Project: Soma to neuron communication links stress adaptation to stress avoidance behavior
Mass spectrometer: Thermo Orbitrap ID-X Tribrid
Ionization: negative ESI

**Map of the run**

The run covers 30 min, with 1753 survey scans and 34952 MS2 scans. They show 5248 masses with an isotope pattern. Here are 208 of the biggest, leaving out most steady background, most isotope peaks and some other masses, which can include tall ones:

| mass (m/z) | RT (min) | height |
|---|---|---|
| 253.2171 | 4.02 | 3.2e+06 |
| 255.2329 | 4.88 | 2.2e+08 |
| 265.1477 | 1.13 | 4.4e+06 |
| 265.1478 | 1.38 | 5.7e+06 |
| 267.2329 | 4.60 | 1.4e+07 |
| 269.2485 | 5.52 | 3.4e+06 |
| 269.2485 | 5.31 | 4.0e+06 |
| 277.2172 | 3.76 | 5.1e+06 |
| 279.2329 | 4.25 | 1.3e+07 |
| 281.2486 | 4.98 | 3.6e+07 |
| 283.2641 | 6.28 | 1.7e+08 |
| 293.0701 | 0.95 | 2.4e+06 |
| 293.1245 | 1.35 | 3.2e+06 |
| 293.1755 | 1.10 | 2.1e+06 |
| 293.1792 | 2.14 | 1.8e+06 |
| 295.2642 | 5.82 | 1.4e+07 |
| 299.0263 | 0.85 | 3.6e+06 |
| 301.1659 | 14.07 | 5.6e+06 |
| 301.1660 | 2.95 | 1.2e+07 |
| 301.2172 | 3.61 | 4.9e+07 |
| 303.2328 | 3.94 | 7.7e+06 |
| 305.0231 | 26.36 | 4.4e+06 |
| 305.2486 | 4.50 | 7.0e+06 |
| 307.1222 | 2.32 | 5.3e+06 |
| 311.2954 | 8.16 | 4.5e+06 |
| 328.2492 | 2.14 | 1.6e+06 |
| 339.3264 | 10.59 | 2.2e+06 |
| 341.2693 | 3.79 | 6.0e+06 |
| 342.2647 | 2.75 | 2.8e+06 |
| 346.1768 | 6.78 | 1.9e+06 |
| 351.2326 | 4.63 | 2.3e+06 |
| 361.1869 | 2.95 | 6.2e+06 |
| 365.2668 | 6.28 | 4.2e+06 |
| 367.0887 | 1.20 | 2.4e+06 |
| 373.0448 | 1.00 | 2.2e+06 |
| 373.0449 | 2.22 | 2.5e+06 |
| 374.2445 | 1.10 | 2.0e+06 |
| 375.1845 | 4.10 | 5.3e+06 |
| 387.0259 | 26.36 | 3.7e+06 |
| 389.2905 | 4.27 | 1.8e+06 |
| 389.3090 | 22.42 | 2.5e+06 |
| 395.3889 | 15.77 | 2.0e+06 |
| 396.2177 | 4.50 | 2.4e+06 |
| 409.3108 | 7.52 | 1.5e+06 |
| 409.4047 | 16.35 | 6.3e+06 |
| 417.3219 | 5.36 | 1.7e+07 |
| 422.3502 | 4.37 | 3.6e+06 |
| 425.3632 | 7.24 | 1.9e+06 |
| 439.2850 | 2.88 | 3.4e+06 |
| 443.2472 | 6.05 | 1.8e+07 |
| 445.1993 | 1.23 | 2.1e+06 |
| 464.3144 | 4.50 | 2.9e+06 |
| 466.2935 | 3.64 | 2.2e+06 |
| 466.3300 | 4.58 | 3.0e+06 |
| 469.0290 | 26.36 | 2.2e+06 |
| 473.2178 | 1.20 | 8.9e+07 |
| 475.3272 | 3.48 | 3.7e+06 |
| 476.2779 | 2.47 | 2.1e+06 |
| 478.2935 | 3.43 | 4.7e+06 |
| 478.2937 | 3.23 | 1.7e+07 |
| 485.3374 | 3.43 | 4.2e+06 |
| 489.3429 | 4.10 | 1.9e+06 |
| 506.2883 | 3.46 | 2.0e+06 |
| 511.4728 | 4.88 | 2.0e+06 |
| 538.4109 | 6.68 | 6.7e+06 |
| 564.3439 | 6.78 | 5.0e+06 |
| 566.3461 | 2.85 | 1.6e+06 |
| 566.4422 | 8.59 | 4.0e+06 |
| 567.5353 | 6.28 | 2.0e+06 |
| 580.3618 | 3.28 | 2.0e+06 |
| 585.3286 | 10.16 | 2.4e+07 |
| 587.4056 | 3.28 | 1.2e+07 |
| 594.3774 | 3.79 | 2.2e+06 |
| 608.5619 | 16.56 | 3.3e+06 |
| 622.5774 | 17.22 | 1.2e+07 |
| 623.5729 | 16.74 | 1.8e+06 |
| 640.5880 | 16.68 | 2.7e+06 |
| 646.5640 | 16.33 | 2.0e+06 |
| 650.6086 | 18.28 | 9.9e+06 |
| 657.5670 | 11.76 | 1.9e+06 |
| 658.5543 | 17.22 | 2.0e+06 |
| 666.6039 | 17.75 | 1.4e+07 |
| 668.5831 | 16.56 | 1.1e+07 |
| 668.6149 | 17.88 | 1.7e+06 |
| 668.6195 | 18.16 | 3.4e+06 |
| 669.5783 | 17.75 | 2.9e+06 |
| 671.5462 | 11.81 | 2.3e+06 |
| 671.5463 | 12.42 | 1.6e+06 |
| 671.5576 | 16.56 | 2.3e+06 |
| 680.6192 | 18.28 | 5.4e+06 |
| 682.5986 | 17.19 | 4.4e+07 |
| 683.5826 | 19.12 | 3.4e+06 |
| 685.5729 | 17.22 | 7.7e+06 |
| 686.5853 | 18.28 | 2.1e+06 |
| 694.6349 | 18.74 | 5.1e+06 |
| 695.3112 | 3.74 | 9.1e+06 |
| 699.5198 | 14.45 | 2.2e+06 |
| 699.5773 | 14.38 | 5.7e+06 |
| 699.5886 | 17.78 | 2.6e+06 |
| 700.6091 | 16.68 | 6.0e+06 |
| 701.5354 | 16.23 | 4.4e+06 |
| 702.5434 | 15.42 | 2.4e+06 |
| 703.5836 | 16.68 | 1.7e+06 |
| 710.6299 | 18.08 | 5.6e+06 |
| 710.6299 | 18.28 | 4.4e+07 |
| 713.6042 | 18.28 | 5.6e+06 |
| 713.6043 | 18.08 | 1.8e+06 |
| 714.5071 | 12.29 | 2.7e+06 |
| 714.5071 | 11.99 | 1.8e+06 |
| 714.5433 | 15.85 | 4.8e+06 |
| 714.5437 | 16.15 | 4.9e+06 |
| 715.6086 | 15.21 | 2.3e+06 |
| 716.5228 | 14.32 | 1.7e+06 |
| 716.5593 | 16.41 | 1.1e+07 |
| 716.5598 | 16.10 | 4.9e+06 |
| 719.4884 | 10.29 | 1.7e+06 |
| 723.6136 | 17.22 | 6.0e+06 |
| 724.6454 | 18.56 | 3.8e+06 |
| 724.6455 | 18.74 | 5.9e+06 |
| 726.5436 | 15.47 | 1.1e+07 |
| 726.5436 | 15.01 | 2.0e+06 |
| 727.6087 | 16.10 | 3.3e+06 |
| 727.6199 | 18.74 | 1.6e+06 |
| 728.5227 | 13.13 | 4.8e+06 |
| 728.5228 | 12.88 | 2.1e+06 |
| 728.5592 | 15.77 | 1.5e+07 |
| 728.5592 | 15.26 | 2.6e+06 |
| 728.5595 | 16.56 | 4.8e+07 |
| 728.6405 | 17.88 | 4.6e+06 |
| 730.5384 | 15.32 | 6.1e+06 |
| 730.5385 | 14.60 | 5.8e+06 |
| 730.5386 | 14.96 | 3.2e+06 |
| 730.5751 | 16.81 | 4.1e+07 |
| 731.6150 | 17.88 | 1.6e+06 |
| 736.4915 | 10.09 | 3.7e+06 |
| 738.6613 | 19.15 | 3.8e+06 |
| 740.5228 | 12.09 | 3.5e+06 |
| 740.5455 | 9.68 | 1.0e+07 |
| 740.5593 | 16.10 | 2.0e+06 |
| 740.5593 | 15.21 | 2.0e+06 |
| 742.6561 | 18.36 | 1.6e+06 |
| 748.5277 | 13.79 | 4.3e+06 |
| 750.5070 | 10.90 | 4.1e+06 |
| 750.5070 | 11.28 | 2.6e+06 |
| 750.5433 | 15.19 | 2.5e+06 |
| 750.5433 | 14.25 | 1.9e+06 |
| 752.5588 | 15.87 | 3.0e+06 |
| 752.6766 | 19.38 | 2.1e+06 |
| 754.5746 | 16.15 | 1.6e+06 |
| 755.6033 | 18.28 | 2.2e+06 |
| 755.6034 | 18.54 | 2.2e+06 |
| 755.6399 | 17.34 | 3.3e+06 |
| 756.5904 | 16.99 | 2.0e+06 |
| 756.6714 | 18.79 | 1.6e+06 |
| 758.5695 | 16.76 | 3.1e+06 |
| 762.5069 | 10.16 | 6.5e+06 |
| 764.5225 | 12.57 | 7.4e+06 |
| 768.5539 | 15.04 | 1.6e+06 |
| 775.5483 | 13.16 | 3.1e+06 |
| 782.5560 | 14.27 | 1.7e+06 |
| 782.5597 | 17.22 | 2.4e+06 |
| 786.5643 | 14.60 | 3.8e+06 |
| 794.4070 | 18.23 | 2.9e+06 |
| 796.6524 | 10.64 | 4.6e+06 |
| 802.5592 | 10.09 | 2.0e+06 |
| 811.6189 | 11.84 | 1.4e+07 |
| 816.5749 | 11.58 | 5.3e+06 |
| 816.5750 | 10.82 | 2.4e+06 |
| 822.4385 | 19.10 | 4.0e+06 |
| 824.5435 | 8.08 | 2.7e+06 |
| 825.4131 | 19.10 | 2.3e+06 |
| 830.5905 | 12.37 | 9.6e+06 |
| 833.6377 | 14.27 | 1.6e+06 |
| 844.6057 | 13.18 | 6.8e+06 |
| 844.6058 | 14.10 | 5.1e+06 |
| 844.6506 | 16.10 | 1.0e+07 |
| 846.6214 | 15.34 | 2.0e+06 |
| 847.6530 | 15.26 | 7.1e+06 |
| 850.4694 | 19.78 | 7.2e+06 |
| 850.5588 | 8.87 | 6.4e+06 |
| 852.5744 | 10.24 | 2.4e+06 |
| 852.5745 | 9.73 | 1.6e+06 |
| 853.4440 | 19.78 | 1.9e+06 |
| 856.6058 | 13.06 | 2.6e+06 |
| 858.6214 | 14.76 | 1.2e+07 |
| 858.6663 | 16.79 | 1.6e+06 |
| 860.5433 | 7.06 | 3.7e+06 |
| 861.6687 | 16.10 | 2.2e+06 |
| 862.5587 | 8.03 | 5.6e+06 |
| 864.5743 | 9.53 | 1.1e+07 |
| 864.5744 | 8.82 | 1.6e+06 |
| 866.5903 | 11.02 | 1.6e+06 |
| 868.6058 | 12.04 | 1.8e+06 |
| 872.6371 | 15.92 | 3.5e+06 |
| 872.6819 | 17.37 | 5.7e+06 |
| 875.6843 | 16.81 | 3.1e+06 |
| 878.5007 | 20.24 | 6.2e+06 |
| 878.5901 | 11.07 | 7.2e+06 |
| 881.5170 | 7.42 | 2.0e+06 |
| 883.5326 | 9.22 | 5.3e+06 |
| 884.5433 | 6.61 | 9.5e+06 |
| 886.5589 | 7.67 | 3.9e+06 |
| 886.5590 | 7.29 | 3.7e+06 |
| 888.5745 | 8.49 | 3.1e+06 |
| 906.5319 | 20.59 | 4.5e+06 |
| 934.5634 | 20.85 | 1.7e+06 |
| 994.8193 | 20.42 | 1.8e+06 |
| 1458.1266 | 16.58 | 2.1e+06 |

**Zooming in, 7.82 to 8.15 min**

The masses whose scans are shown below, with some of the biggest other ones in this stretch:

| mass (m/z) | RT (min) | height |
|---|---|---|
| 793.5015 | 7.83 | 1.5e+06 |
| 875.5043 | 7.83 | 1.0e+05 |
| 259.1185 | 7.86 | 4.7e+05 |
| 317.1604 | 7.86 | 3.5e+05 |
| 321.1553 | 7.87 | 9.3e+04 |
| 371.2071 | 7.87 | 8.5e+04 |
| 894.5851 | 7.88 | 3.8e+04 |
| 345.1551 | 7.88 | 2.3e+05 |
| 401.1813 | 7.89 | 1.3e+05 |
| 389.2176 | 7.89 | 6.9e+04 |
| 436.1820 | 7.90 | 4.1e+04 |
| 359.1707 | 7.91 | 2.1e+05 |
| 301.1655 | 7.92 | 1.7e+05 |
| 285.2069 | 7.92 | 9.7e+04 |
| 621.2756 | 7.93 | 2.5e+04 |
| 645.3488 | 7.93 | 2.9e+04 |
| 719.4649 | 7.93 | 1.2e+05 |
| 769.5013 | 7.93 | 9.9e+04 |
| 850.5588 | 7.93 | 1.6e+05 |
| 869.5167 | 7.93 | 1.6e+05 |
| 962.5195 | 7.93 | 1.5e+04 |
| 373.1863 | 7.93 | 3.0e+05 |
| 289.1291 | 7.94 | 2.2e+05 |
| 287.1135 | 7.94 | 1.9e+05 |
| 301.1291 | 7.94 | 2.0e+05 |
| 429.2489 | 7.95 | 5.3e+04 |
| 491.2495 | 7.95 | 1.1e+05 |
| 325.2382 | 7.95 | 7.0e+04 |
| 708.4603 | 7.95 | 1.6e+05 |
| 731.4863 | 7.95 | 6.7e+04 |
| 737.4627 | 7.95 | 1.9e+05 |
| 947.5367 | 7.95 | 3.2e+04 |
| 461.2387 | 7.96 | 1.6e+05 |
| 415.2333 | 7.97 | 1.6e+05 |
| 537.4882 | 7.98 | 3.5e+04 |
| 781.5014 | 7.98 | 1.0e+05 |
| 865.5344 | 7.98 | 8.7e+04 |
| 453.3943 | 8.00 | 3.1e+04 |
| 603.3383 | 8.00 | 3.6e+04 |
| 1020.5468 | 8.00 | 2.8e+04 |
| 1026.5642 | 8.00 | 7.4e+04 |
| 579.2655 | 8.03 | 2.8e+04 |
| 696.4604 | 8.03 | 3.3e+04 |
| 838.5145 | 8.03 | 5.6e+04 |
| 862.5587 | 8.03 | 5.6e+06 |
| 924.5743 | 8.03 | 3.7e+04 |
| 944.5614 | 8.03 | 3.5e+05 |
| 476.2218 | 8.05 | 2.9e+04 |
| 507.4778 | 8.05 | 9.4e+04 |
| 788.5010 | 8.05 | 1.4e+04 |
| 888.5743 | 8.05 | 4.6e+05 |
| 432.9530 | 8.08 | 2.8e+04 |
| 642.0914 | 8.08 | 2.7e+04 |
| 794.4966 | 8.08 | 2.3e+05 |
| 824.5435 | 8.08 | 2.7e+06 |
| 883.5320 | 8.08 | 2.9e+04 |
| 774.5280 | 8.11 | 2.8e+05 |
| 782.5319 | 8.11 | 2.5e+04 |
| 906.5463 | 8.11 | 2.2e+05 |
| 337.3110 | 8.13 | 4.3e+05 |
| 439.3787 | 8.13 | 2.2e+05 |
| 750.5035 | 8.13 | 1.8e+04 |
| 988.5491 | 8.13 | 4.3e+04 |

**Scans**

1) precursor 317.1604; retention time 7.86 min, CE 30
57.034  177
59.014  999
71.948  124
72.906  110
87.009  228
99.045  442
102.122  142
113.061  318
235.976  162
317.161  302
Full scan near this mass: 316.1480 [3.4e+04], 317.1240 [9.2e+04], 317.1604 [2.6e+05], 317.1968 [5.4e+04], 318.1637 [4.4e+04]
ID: The ion is C15H25O7-. Confidence 0.92.

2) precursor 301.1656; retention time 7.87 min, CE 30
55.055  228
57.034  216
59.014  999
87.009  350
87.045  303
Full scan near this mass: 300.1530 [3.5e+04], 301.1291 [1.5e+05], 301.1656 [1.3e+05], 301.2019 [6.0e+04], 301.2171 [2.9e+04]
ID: The ion is C15H25O6-. Confidence 0.97.

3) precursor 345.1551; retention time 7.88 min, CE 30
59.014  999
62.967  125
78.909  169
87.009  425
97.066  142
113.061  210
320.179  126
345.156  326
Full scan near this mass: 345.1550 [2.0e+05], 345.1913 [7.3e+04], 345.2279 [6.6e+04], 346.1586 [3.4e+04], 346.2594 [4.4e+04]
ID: The ion is C16H25O8-. Confidence 0.97.

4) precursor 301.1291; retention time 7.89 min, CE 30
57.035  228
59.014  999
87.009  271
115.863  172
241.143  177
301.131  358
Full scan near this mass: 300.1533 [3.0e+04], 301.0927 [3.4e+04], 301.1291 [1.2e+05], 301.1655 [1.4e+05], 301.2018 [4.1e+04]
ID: The ion is C14H21O7-. Confidence 0.98.

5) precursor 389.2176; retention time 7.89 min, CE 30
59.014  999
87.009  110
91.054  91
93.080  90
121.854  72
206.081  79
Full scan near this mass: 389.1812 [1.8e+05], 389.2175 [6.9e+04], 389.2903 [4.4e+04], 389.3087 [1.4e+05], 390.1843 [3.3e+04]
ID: The ion is C19H33O8-. Confidence 0.93.

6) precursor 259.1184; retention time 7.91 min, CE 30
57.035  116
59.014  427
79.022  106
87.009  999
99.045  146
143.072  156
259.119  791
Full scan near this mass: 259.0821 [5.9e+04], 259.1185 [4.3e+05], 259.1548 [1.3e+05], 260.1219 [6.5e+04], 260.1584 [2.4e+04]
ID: Fragments: 87.009 C3H3O3-, 59.014 C2H3O2-. The ion is C12H19O6-. Confidence 1.00.

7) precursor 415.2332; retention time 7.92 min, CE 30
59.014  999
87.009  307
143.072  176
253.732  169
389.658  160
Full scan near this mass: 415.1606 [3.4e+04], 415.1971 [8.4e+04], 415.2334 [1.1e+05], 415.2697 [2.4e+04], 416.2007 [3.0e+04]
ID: The ion is C21H35O8-. Confidence 0.91.

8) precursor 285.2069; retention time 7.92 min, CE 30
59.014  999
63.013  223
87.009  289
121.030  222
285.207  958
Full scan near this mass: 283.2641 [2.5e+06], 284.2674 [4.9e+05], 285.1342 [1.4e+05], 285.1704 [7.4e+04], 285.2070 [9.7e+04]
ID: Peaks explained: 87.009 C3H3O3-, 59.014 C2H3O2-. The ion is C16H29O4-. Confidence 0.96.

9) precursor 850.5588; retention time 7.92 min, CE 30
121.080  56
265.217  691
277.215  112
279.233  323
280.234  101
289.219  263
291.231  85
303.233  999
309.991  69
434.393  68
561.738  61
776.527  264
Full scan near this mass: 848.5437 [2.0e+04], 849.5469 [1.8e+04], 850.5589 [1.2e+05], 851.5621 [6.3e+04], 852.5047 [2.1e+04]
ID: phosphatidylcholine; PC 37:6; C45H78NO8P; [M+CH3COO]-.

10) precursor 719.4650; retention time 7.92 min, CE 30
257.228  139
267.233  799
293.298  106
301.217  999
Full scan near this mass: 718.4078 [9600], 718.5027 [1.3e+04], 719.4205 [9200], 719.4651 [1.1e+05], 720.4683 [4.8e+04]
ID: Fragment formulas: 301.217 C20H29O2-, 267.233 C17H31O2-, 257.228 C19H29-. C41H68O8P-; most likely C41H69O8P as [M-H]-. No structure assigned. Confidence 0.99. Likely class: Glycerophospholipids.
Structure candidates for C41H69O8P [M-H]-, most likely first: CCC=CCC=CCC=CCC=CCC=CCCCC(=O)OC(COC(=O)CCCCCCCC=CCCCCCCC)COP(=O)(O)OC, p=49%; CCC=CCC=CCC=CCC=CCCCCC(=O)OC(COC(=O)CCCCCCCC=CCC=CCCCCCC)COP(=O)(O)OC, p=3%; CCC=CCC=CCC=CCC=CCC=CCCCC(=O)OCC(COP(=O)(O)OC)OC(=O)CCCCCCCC=CCCCCCCC (in silico), p=3%; none of these, p=45%

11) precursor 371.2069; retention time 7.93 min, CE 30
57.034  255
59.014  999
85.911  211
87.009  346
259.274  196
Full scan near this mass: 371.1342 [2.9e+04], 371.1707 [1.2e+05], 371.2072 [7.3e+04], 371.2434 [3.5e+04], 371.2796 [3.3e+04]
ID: The ion is C19H31O7-. Confidence 0.91.

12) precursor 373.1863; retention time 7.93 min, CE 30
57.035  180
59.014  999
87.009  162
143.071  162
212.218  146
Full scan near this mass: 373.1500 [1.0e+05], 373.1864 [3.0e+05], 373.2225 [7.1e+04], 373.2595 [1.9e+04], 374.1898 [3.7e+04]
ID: Peaks explained: 143.071 C7H11O3-, 87.009 C3H3O3-, 59.014 C2H3O2-, 57.035 C3H5O-. The ion is C18H29O8-. Confidence 0.97.

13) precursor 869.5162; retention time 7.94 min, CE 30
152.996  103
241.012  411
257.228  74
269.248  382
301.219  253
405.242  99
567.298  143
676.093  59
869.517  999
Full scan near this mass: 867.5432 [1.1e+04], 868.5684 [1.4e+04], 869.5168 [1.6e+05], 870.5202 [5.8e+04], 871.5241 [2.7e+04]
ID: Fragments: 269.248 C17H33O2-, 241.012 C6H10O8P-, 152.996 C3H6O5P-. PI 17:0_20:5, C46H79O13P, [M-H]-; phosphatidylinositol by its class-specific fragments.

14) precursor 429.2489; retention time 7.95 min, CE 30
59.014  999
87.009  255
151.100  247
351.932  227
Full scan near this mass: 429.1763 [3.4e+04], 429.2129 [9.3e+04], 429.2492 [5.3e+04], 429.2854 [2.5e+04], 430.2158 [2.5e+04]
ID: The ion is C22H37O8-. Confidence 0.91.

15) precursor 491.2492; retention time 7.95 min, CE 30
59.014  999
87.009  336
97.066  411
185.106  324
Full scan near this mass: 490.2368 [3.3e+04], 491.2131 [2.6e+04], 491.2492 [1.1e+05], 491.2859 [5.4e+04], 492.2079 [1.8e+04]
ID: The ion is C23H39O11-. This ion alone may not settle the call. Confidence 0.91.

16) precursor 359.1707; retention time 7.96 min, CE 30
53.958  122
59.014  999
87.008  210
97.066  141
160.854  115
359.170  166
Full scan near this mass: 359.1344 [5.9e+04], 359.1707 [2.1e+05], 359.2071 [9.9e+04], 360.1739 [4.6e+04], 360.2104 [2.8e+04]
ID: The ion is C17H27O8-. Confidence 0.93.

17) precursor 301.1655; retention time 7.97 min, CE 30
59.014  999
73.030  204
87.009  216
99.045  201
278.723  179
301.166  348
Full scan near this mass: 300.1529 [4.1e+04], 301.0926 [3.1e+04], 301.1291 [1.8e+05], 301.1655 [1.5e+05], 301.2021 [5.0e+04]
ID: Fragments: 99.045 C5H7O2-, 87.009 C3H3O3-, 73.030 C3H5O2-, 59.014 C2H3O2-. The ion is C15H25O6-. Confidence 0.99.

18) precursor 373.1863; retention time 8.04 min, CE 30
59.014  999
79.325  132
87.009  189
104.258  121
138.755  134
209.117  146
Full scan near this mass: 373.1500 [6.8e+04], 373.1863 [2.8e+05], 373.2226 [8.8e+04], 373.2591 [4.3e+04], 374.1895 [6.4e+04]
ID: The ion is C18H29O8-. Confidence 0.92.

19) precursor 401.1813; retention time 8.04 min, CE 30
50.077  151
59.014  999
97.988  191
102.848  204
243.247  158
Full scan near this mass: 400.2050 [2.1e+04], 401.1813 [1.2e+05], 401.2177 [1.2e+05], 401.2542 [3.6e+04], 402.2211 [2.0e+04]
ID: Tentative composition C19H29O9-. Confidence 0.64. The spectrum may be mixed.

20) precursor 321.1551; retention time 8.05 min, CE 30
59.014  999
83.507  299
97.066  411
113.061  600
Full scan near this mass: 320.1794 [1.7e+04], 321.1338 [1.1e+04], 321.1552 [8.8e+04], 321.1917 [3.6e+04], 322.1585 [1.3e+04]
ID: Fragment formulas: 113.061 C6H9O2-, 97.066 C6H9O-, 59.014 C2H3O2-. Tentative composition C14H25O8-. Confidence 0.88.

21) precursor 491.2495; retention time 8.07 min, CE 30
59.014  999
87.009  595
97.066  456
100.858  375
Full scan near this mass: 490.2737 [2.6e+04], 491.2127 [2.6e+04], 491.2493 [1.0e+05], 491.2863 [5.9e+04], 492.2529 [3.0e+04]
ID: Tentative composition C23H39O11-. This ion alone may not settle the call. Confidence 0.70.

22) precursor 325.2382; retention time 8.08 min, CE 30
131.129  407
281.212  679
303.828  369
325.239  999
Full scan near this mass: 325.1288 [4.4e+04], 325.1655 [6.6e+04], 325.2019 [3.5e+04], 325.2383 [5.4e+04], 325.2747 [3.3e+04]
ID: Tentative composition C19H33O4-. The spectrum may be mixed.

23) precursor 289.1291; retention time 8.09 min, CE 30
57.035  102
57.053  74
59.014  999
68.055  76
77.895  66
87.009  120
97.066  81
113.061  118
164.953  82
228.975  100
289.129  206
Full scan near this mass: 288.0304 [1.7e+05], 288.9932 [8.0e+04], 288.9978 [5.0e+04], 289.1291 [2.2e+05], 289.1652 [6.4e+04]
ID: Assigned ions: 113.061 C6H9O2-, 87.009 C3H3O3-, 59.014 C2H3O2-, 57.035 C3H5O-. Tentative composition C13H21O7-. Confidence 0.77. The spectrum may be mixed.

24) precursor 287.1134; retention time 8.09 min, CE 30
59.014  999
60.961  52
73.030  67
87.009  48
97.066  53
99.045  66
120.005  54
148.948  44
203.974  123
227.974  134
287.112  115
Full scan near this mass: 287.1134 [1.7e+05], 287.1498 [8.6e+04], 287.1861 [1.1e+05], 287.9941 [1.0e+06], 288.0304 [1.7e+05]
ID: Tentative composition C13H19O7-. Confidence 0.56. The spectrum may be mixed.

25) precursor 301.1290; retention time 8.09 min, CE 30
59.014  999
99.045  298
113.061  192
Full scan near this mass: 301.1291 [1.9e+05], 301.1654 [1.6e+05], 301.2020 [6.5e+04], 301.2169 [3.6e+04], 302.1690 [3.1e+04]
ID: Tentative composition C14H21O7-. Confidence 0.87. The spectrum may be mixed.

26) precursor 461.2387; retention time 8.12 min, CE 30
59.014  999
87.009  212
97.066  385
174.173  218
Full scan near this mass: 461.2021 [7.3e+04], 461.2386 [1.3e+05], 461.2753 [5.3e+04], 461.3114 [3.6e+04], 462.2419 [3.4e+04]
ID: Tentative composition C22H37O10-. Confidence 0.89. The spectrum may be mixed.

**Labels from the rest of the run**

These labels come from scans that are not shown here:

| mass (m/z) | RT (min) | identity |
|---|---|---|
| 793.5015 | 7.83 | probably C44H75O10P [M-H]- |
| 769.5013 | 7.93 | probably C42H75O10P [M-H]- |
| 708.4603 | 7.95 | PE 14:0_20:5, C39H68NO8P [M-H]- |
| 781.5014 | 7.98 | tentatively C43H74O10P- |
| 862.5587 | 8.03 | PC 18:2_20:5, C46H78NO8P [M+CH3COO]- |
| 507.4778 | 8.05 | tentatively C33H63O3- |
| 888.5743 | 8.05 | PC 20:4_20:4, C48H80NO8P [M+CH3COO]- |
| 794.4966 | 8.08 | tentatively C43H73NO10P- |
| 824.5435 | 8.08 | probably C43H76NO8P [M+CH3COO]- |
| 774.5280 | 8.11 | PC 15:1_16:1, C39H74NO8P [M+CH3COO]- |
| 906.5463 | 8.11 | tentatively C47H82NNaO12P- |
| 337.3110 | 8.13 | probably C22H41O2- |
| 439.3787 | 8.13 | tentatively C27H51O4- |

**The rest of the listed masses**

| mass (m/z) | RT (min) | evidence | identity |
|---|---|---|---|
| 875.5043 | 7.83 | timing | probably [M-H+CH3COONa]- of the molecule that gives 793.5015 (C44H75O10P) |
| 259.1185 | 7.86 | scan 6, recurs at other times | C12H19O6- (perhaps background, or a peak's tail) |
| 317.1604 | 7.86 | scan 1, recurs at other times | C15H25O7- (perhaps background, or a peak's tail) |
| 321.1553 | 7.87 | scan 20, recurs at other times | tentatively C14H25O8- (perhaps background, or a peak's tail) |
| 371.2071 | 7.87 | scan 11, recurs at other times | C19H31O7- (perhaps background, or a peak's tail) |
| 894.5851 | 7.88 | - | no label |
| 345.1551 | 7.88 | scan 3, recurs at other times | C16H25O8- (perhaps background, or a peak's tail) |
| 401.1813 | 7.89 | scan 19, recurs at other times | tentatively C19H29O9- (the spectrum may be mixed) (perhaps background, or a peak's tail) |
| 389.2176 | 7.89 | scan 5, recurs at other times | C19H33O8- (perhaps background, or a peak's tail) |
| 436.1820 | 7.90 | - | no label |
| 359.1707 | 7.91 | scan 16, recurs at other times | C17H27O8- (perhaps background, or a peak's tail) |
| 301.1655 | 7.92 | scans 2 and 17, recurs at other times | C15H25O6- (perhaps background, or a peak's tail) |
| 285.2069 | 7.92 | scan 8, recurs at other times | C16H29O4- (perhaps background, or a peak's tail) |
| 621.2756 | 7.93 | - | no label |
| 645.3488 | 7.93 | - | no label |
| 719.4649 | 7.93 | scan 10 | probably C41H69O8P [M-H]- |
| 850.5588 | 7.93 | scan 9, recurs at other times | PC 37:6, C45H78NO8P [M+CH3COO]- (perhaps background, or a peak's tail) |
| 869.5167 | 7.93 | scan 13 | PI 17:0_20:5, C46H79O13P [M-H]- |
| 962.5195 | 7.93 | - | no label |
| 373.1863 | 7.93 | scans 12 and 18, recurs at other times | C18H29O8- (perhaps background, or a peak's tail) |
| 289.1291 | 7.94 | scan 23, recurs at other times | tentatively C13H21O7- (the spectrum may be mixed) (perhaps background, or a peak's tail) |
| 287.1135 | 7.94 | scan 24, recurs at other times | tentatively C13H19O7- (the spectrum may be mixed) (perhaps background, or a peak's tail) |
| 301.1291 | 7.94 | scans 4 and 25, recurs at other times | C14H21O7- (perhaps background, or a peak's tail) |
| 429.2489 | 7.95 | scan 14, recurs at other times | C22H37O8- (perhaps background, or a peak's tail) |
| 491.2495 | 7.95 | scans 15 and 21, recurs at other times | probably C23H39O11- (perhaps background, or a peak's tail) |
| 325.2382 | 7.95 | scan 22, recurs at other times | tentatively C19H33O4- (the spectrum may be mixed) (perhaps background, or a peak's tail) |
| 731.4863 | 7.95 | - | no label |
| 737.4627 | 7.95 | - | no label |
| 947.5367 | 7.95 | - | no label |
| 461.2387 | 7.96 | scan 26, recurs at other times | tentatively C22H37O10- (the spectrum may be mixed) (perhaps background, or a peak's tail) |
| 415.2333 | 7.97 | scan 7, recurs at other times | C21H35O8- (perhaps background, or a peak's tail) |
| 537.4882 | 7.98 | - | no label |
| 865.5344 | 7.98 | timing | probably [M+NO3]- of the molecule that gives 862.5587 (PC 18:2_20:5) |
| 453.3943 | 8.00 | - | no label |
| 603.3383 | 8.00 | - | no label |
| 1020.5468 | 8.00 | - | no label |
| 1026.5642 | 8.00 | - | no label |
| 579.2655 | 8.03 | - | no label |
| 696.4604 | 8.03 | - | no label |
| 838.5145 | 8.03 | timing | probably [M+Cl]- of the molecule that gives 862.5587 (PC 18:2_20:5) |
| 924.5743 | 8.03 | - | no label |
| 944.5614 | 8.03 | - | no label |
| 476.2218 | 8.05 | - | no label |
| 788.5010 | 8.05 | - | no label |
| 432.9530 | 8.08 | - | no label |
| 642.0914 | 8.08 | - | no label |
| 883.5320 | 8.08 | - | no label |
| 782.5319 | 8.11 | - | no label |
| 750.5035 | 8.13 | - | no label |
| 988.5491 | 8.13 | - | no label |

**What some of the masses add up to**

- At 7.83 min, 2 masses probably come from one molecule, C44H75O10P: 793.5015 [M-H]- and 875.5043 [M-H+CH3COONa]-.
- At 8.03 min, 3 masses probably come from one molecule, PC 18:2_20:5 (C46H78NO8P): 862.5587 [M+CH3COO]-, 838.5145 [M+Cl]- and 865.5344 [M+NO3]-.